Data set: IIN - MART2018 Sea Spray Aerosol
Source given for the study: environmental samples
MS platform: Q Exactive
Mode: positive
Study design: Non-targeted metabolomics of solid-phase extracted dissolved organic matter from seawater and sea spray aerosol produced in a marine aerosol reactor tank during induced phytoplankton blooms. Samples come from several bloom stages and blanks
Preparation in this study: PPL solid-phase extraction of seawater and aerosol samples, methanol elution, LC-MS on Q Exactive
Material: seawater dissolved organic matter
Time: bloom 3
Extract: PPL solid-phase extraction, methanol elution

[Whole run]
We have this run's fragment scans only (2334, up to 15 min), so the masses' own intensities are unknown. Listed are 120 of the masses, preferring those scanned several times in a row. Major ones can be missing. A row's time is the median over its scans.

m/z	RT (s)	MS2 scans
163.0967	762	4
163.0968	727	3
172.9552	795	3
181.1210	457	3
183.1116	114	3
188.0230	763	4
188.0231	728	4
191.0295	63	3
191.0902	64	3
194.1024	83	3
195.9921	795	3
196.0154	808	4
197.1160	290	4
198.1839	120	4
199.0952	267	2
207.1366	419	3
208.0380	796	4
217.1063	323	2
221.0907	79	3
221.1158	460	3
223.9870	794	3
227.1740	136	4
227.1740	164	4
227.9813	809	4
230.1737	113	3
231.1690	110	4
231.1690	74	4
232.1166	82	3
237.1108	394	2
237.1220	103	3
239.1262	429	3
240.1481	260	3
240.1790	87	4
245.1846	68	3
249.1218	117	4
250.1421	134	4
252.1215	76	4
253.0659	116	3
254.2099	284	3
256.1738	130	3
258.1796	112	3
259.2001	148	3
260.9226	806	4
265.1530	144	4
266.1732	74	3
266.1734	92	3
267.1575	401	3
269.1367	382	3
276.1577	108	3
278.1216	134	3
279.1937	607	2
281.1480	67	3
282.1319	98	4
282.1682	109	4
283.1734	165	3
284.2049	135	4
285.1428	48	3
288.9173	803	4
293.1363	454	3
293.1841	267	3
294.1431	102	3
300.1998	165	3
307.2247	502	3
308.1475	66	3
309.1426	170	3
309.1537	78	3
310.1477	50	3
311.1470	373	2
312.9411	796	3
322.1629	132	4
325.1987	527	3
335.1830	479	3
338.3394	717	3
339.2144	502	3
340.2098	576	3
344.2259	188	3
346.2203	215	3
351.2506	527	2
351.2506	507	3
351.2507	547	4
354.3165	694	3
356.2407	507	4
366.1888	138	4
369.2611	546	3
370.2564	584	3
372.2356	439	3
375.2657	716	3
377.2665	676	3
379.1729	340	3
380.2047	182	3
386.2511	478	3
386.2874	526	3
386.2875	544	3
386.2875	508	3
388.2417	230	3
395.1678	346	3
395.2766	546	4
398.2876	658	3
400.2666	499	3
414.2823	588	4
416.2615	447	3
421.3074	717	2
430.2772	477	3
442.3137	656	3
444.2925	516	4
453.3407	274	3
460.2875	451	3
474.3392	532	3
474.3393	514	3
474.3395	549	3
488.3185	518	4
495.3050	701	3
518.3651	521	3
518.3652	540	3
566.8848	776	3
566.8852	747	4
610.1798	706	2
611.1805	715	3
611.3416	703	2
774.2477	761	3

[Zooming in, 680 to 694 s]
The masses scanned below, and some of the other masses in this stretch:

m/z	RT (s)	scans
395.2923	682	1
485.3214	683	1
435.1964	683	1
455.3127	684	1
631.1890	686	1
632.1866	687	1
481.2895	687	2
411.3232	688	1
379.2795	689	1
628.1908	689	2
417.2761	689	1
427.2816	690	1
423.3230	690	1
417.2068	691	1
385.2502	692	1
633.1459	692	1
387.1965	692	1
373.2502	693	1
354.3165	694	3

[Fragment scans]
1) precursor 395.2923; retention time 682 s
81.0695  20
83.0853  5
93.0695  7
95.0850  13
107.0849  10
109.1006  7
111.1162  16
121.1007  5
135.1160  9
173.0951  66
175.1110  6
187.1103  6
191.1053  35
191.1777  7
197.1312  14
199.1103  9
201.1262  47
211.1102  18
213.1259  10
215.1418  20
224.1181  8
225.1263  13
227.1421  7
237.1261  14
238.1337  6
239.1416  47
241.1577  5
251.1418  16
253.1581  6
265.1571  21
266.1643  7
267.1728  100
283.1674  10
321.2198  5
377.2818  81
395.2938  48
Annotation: Ion formula C27H39O2+; adduct and structure open. Estimated probability 1.00. Likely class: Steroids and steroid derivatives.
Assigned peaks:
81.0695: C6H9+
83.0853: C6H11+
93.0695: C7H9+
95.0850: C7H11+
107.0849: C8H11+
109.1006: C8H13+
111.1162: C8H15+
121.1007: C9H13+
135.1160: C10H15+
173.0951: C12H13O+
175.1110: C12H15O+
187.1103: C13H15O+
191.1053: C12H15O2+
191.1777: C14H23+
197.1312: C15H17+
199.1103: C14H15O+
201.1262: C14H17O+
211.1102: C15H15O+
213.1259: C15H17O+
215.1418: C15H19O+
225.1263: C16H17O+
227.1421: C16H19O+
237.1261: C17H17O+
239.1416: C17H19O+
241.1577: C17H21O+
251.1418: C18H19O+
253.1581: C18H21O+
265.1571: C19H21O+
267.1728: C19H23O+
283.1674: C19H23O2+
321.2198: C23H29O+ (C4H10O lost)
377.2818: C27H37O+ (H2O lost)
395.2938: C27H39O2+ (precursor)

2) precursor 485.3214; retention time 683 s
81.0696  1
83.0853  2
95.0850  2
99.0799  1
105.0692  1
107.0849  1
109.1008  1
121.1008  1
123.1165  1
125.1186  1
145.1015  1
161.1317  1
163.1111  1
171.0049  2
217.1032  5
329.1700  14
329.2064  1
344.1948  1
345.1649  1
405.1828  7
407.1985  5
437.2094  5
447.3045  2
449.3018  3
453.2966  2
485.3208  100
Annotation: Losses from the precursor: CH4O to 453.2966, 2 H2O to 449.3018. Fragments with one fitting formula: 163.1111 C11H15O+, 161.1317 C12H17+, 123.1165 C9H15+, 121.1008 C9H13+, 109.1008 C8H13+, 107.0849 C8H11+, 105.0692 C8H9+, 99.0799 C6H11O+, 95.0850 C7H11+, 83.0853 C6H11+, 81.0696 C6H9+.

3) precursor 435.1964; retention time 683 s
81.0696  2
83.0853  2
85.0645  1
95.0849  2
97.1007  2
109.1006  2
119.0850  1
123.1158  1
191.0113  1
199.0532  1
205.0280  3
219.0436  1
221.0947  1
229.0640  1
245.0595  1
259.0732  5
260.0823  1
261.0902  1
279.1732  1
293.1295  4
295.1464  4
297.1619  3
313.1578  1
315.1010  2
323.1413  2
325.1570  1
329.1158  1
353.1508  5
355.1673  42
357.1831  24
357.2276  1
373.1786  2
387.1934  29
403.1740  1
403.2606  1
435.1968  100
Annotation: Ranked ion formulas (unconfirmed): C27H31O3S+, score 0.28. Losses from the precursor: CH4S to 387.1934.

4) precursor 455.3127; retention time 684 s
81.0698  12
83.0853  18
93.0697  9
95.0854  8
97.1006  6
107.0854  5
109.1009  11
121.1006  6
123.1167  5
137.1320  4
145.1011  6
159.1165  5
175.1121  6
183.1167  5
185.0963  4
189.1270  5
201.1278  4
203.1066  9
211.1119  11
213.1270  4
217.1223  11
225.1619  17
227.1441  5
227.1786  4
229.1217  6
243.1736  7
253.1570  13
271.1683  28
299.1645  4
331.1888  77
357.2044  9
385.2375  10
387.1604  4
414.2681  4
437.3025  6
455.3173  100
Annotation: Fragments with one fitting formula: 137.1320 C10H17+, 121.1006 C9H13+, 109.1009 C8H13+, 97.1006 C7H13+, 95.0854 C7H11+, 93.0697 C7H9+, 83.0853 C6H11+, 81.0698 C6H9+.

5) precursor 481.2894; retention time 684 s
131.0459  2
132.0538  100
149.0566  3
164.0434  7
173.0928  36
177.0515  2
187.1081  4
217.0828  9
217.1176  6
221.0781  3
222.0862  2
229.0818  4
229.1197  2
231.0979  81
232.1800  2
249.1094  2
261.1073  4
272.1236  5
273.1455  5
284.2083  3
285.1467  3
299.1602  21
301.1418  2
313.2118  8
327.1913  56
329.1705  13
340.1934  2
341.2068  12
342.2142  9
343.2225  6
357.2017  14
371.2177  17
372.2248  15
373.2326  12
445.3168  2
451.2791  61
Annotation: Ranked ion formulas (unconfirmed): C28H42NaO5+, score 0.13. Losses from the precursor: CH2O to 451.2791.

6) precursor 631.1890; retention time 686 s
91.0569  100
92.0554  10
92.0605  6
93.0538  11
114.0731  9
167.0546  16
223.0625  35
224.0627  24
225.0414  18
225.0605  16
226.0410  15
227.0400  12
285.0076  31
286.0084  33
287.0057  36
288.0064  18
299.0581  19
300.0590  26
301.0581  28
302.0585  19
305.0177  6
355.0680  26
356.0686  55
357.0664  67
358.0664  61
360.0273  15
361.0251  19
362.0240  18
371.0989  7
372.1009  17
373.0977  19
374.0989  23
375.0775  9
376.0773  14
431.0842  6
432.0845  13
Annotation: Fragments with one fitting formula: 93.0538 C3H9O3+.

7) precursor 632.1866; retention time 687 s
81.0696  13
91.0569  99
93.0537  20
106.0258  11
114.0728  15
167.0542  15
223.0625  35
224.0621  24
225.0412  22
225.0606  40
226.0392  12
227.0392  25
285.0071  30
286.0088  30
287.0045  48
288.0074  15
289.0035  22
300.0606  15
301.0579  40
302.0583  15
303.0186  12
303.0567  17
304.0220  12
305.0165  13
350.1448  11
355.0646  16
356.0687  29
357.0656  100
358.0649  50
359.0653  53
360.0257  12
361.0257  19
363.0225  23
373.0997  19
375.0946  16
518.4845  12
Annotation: Fragments with one fitting formula: 93.0537 C3H9O3+, 81.0696 C6H9+.

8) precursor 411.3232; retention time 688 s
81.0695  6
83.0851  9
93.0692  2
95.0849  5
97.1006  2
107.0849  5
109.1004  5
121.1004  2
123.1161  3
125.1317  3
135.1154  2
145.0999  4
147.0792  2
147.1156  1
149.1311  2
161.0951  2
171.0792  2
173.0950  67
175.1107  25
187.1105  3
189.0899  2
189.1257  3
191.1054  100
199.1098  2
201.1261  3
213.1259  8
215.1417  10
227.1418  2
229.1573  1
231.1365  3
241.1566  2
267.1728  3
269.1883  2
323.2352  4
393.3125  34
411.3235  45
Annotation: Ion formula C28H43O2+; adduct and structure open. Estimated probability 1.00.
Assigned peaks:
81.0695: C6H9+
83.0851: C6H11+
95.0849: C7H11+
107.0849: C8H11+
109.1004: C8H13+
145.0999: C11H13+
173.0950: C12H13O+
175.1107: C12H15O+
191.1054: C12H15O2+
213.1259: C15H17O+
215.1417: C15H19O+
323.2352: C23H31O+ (C5H12O lost)
393.3125: C28H41O+ (H2O lost)
411.3235: C28H43O2+ (precursor)

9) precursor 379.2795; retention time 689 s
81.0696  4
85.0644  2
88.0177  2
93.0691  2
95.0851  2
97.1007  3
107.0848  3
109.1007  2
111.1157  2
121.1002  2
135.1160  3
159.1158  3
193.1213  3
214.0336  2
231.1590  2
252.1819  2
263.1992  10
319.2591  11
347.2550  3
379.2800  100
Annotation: Ion formula probably C21H40NaO4+. Estimated probability 0.79.
Assigned peaks:
81.0696: C6H9+
85.0644: C5H9O+
93.0691: C7H9+
95.0851: C7H11+
97.1007: C7H13+
107.0848: C8H11+
109.1007: C8H13+
111.1157: C8H15+
121.1002: C9H13+
135.1160: C10H15+
159.1158: C12H15+
193.1213: C12H17O2+
319.2591: C19H36NaO2+ (C2H4O2 lost)
379.2800: C21H40NaO4+ (precursor)

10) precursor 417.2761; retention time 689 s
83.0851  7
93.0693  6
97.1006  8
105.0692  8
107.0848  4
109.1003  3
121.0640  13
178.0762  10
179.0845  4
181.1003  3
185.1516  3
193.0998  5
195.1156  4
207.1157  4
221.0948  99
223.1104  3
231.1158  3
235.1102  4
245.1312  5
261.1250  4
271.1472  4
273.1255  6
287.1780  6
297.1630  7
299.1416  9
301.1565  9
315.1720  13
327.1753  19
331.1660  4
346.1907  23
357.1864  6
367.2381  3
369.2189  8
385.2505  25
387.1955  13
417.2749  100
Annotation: Ranked ion formulas (unconfirmed): C29H37O2+, score 0.68. If C29H37O2+: peaks explained: 385.2505 C28H33O+, 369.2189 C27H29O+, 315.1720 C23H23O+, 301.1565 C22H21O+, 287.1780 C22H23+, 273.1255 C20H17O+, 271.1472 C21H19+, 245.1312 C19H17+, 221.0948 C16H13O+, 193.0998 C15H13+, 179.0845 C14H11+, 121.0640 C8H9O+, 105.0692 C8H9+, 97.1006 C7H13+, 93.0693 C7H9+, 83.0851 C6H11+. Losses from the precursor: CH4O to 385.2505.

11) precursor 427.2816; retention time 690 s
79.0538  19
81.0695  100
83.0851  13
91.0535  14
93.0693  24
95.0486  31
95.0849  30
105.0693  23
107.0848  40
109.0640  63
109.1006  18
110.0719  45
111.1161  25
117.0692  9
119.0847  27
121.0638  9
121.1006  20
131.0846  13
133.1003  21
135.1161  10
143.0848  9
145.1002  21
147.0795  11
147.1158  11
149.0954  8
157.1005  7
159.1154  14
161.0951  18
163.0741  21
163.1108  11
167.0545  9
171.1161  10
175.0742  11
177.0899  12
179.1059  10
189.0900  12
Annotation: Ion formula C27H39O4+; adduct and structure open. Estimated probability 0.91.
Assigned peaks:
79.0538: C6H7+
81.0695: C6H9+
83.0851: C6H11+
91.0535: C7H7+
93.0693: C7H9+
95.0486: C6H7O+
95.0849: C7H11+
105.0693: C8H9+
107.0848: C8H11+
109.0640: C7H9O+
109.1006: C8H13+
111.1161: C8H15+
117.0692: C9H9+
119.0847: C9H11+
121.0638: C8H9O+
121.1006: C9H13+
131.0846: C10H11+
133.1003: C10H13+
135.1161: C10H15+
143.0848: C11H11+
145.1002: C11H13+
147.0795: C10H11O+
147.1158: C11H15+
149.0954: C10H13O+
157.1005: C12H13+
159.1154: C12H15+
161.0951: C11H13O+
163.0741: C10H11O2+
163.1108: C11H15O+
171.1161: C13H15+
175.0742: C11H11O2+
177.0899: C11H13O2+
179.1059: C11H15O2+
189.0900: C12H13O2+

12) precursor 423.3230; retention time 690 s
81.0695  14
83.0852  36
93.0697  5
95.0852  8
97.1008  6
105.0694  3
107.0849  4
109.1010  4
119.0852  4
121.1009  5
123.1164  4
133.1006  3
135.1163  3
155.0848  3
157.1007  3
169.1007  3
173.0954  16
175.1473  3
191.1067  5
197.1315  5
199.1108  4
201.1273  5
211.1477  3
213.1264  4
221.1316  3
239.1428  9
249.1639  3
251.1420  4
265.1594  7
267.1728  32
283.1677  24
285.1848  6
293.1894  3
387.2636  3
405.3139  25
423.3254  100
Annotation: Ion formula C29H43O2+; adduct and structure open. Estimated probability 1.00.
Assigned peaks:
81.0695: C6H9+
83.0852: C6H11+
93.0697: C7H9+
95.0852: C7H11+
97.1008: C7H13+
105.0694: C8H9+
107.0849: C8H11+
109.1010: C8H13+
119.0852: C9H11+
121.1009: C9H13+
123.1164: C9H15+
133.1006: C10H13+
135.1163: C10H15+
155.0848: C12H11+
157.1007: C12H13+
169.1007: C13H13+
173.0954: C12H13O+
175.1473: C13H19+
197.1315: C15H17+
199.1108: C14H15O+
211.1477: C16H19+
213.1264: C15H17O+
221.1316: C17H17+
251.1420: C18H19O+
267.1728: C19H23O+
283.1677: C19H23O2+
405.3139: C29H41O+ (H2O lost)
423.3254: C29H43O2+ (precursor)

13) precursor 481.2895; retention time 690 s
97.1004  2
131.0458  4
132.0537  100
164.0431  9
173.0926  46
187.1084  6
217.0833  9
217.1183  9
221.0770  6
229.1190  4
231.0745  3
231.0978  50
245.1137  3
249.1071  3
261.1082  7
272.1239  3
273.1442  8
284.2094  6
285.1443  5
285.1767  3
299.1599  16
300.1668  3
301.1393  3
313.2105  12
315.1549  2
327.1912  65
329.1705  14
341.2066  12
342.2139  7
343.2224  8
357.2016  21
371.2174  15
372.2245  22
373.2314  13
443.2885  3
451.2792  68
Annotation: Ranked ion formulas (unconfirmed): C28H42NaO5+, score 0.13. Losses from the precursor: CH2O to 451.2792.

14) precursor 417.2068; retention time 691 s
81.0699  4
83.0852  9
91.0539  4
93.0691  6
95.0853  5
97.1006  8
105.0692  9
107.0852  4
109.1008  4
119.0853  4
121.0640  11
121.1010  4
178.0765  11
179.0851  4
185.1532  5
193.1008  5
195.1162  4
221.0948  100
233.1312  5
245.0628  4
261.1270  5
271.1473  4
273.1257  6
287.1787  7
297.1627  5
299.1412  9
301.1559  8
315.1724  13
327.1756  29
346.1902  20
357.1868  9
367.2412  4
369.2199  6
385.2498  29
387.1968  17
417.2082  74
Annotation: Ranked ion formulas (unconfirmed): C24H33O4S+, score 0.76. If C24H33O4S+: fragment formulas: 387.1968 C23H31O3S+, 357.1868 C22H29O2S+, 327.1756 C21H27OS+, 315.1724 C23H23O+, 301.1559 C22H21O+, 299.1412 C22H19O+, 297.1627 C23H21+, 271.1473 C21H19+, 233.1312 C18H17+, 221.0948 C16H13O+, 193.1008 C15H13+, 185.1532 C11H21O2+, 179.0851 C14H11+, 121.1010 C9H13+, 121.0640 C8H9O+, 119.0853 C9H11+, 107.0852 C8H11+, 105.0692 C8H9+, 97.1006 C7H13+, 95.0853 C7H11+, 93.0691 C7H9+, 83.0852 C6H11+, 81.0699 C6H9+. Losses from the precursor: CH2O to 387.1968.

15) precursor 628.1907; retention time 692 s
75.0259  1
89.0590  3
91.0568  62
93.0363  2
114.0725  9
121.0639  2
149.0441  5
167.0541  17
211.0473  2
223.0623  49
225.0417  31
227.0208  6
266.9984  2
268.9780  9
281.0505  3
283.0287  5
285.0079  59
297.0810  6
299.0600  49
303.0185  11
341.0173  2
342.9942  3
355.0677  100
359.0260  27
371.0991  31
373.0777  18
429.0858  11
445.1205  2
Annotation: Reads as siloxane background ion. Estimated probability 0.95.

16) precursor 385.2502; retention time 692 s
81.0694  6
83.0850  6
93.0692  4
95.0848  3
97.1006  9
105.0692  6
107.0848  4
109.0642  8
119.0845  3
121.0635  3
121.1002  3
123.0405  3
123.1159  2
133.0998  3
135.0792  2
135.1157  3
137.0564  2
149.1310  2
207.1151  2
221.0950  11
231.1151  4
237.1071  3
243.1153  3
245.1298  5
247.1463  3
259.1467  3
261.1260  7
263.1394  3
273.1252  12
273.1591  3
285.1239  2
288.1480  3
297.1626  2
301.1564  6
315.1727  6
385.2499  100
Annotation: Ranked ion formulas (unconfirmed): C28H33O+, score 0.63. If C28H33O+: fragment formulas: 315.1727 C23H23O+, 301.1564 C22H21O+, 297.1626 C23H21+, 273.1252 C20H17O+, 261.1260 C19H17O+, 259.1467 C20H19+, 247.1463 C19H19+, 243.1153 C19H15+, 231.1151 C18H15+, 221.0950 C16H13O+, 207.1151 C16H15+, 149.1310 C11H17+, 135.1157 C10H15+, 135.0792 C9H11O+, 133.0998 C10H13+, 123.1159 C9H15+, 121.1002 C9H13+, 121.0635 C8H9O+, 119.0845 C9H11+, 109.0642 C7H9O+, 107.0848 C8H11+, 105.0692 C8H9+, 97.1006 C7H13+, 95.0848 C7H11+, 93.0692 C7H9+, 83.0850 C6H11+, 81.0694 C6H9+.

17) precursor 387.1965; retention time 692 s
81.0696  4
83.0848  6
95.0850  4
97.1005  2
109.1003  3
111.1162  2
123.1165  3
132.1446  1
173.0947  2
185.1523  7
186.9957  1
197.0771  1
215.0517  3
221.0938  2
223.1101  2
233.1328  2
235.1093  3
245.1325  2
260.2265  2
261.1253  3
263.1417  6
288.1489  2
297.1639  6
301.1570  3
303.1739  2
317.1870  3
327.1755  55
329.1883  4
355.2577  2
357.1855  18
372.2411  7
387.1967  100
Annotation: Ion formula probably C17H32NaO8+. Estimated probability 0.70.
Assigned peaks:
81.0696: C6H9+
83.0848: C6H11+
95.0850: C7H11+
109.1003: C8H13+
123.1165: C9H15+
173.0947: C12H13O+
185.1523: C11H21O2+
215.0517: C7H12NaO6+
327.1755: C15H28NaO6+ (C2H4O2 lost)
357.1855: C16H30NaO7+ (CH2O lost)
387.1967: C17H32NaO8+ (precursor)

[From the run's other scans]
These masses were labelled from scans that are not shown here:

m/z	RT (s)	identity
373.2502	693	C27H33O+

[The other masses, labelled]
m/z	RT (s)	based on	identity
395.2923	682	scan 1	C27H39O2+
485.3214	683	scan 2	no label
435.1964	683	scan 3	no label
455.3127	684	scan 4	no label
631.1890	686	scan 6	no label
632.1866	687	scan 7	no label
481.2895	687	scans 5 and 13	no label
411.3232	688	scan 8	C28H43O2+
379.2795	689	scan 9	tentatively C21H40NaO4+
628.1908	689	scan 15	probably a siloxane background ion
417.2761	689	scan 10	no label
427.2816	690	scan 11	C27H39O4+
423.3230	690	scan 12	C29H43O2+
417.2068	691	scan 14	no label
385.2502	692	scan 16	no label
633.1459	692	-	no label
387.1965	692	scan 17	tentatively C17H32NaO8+
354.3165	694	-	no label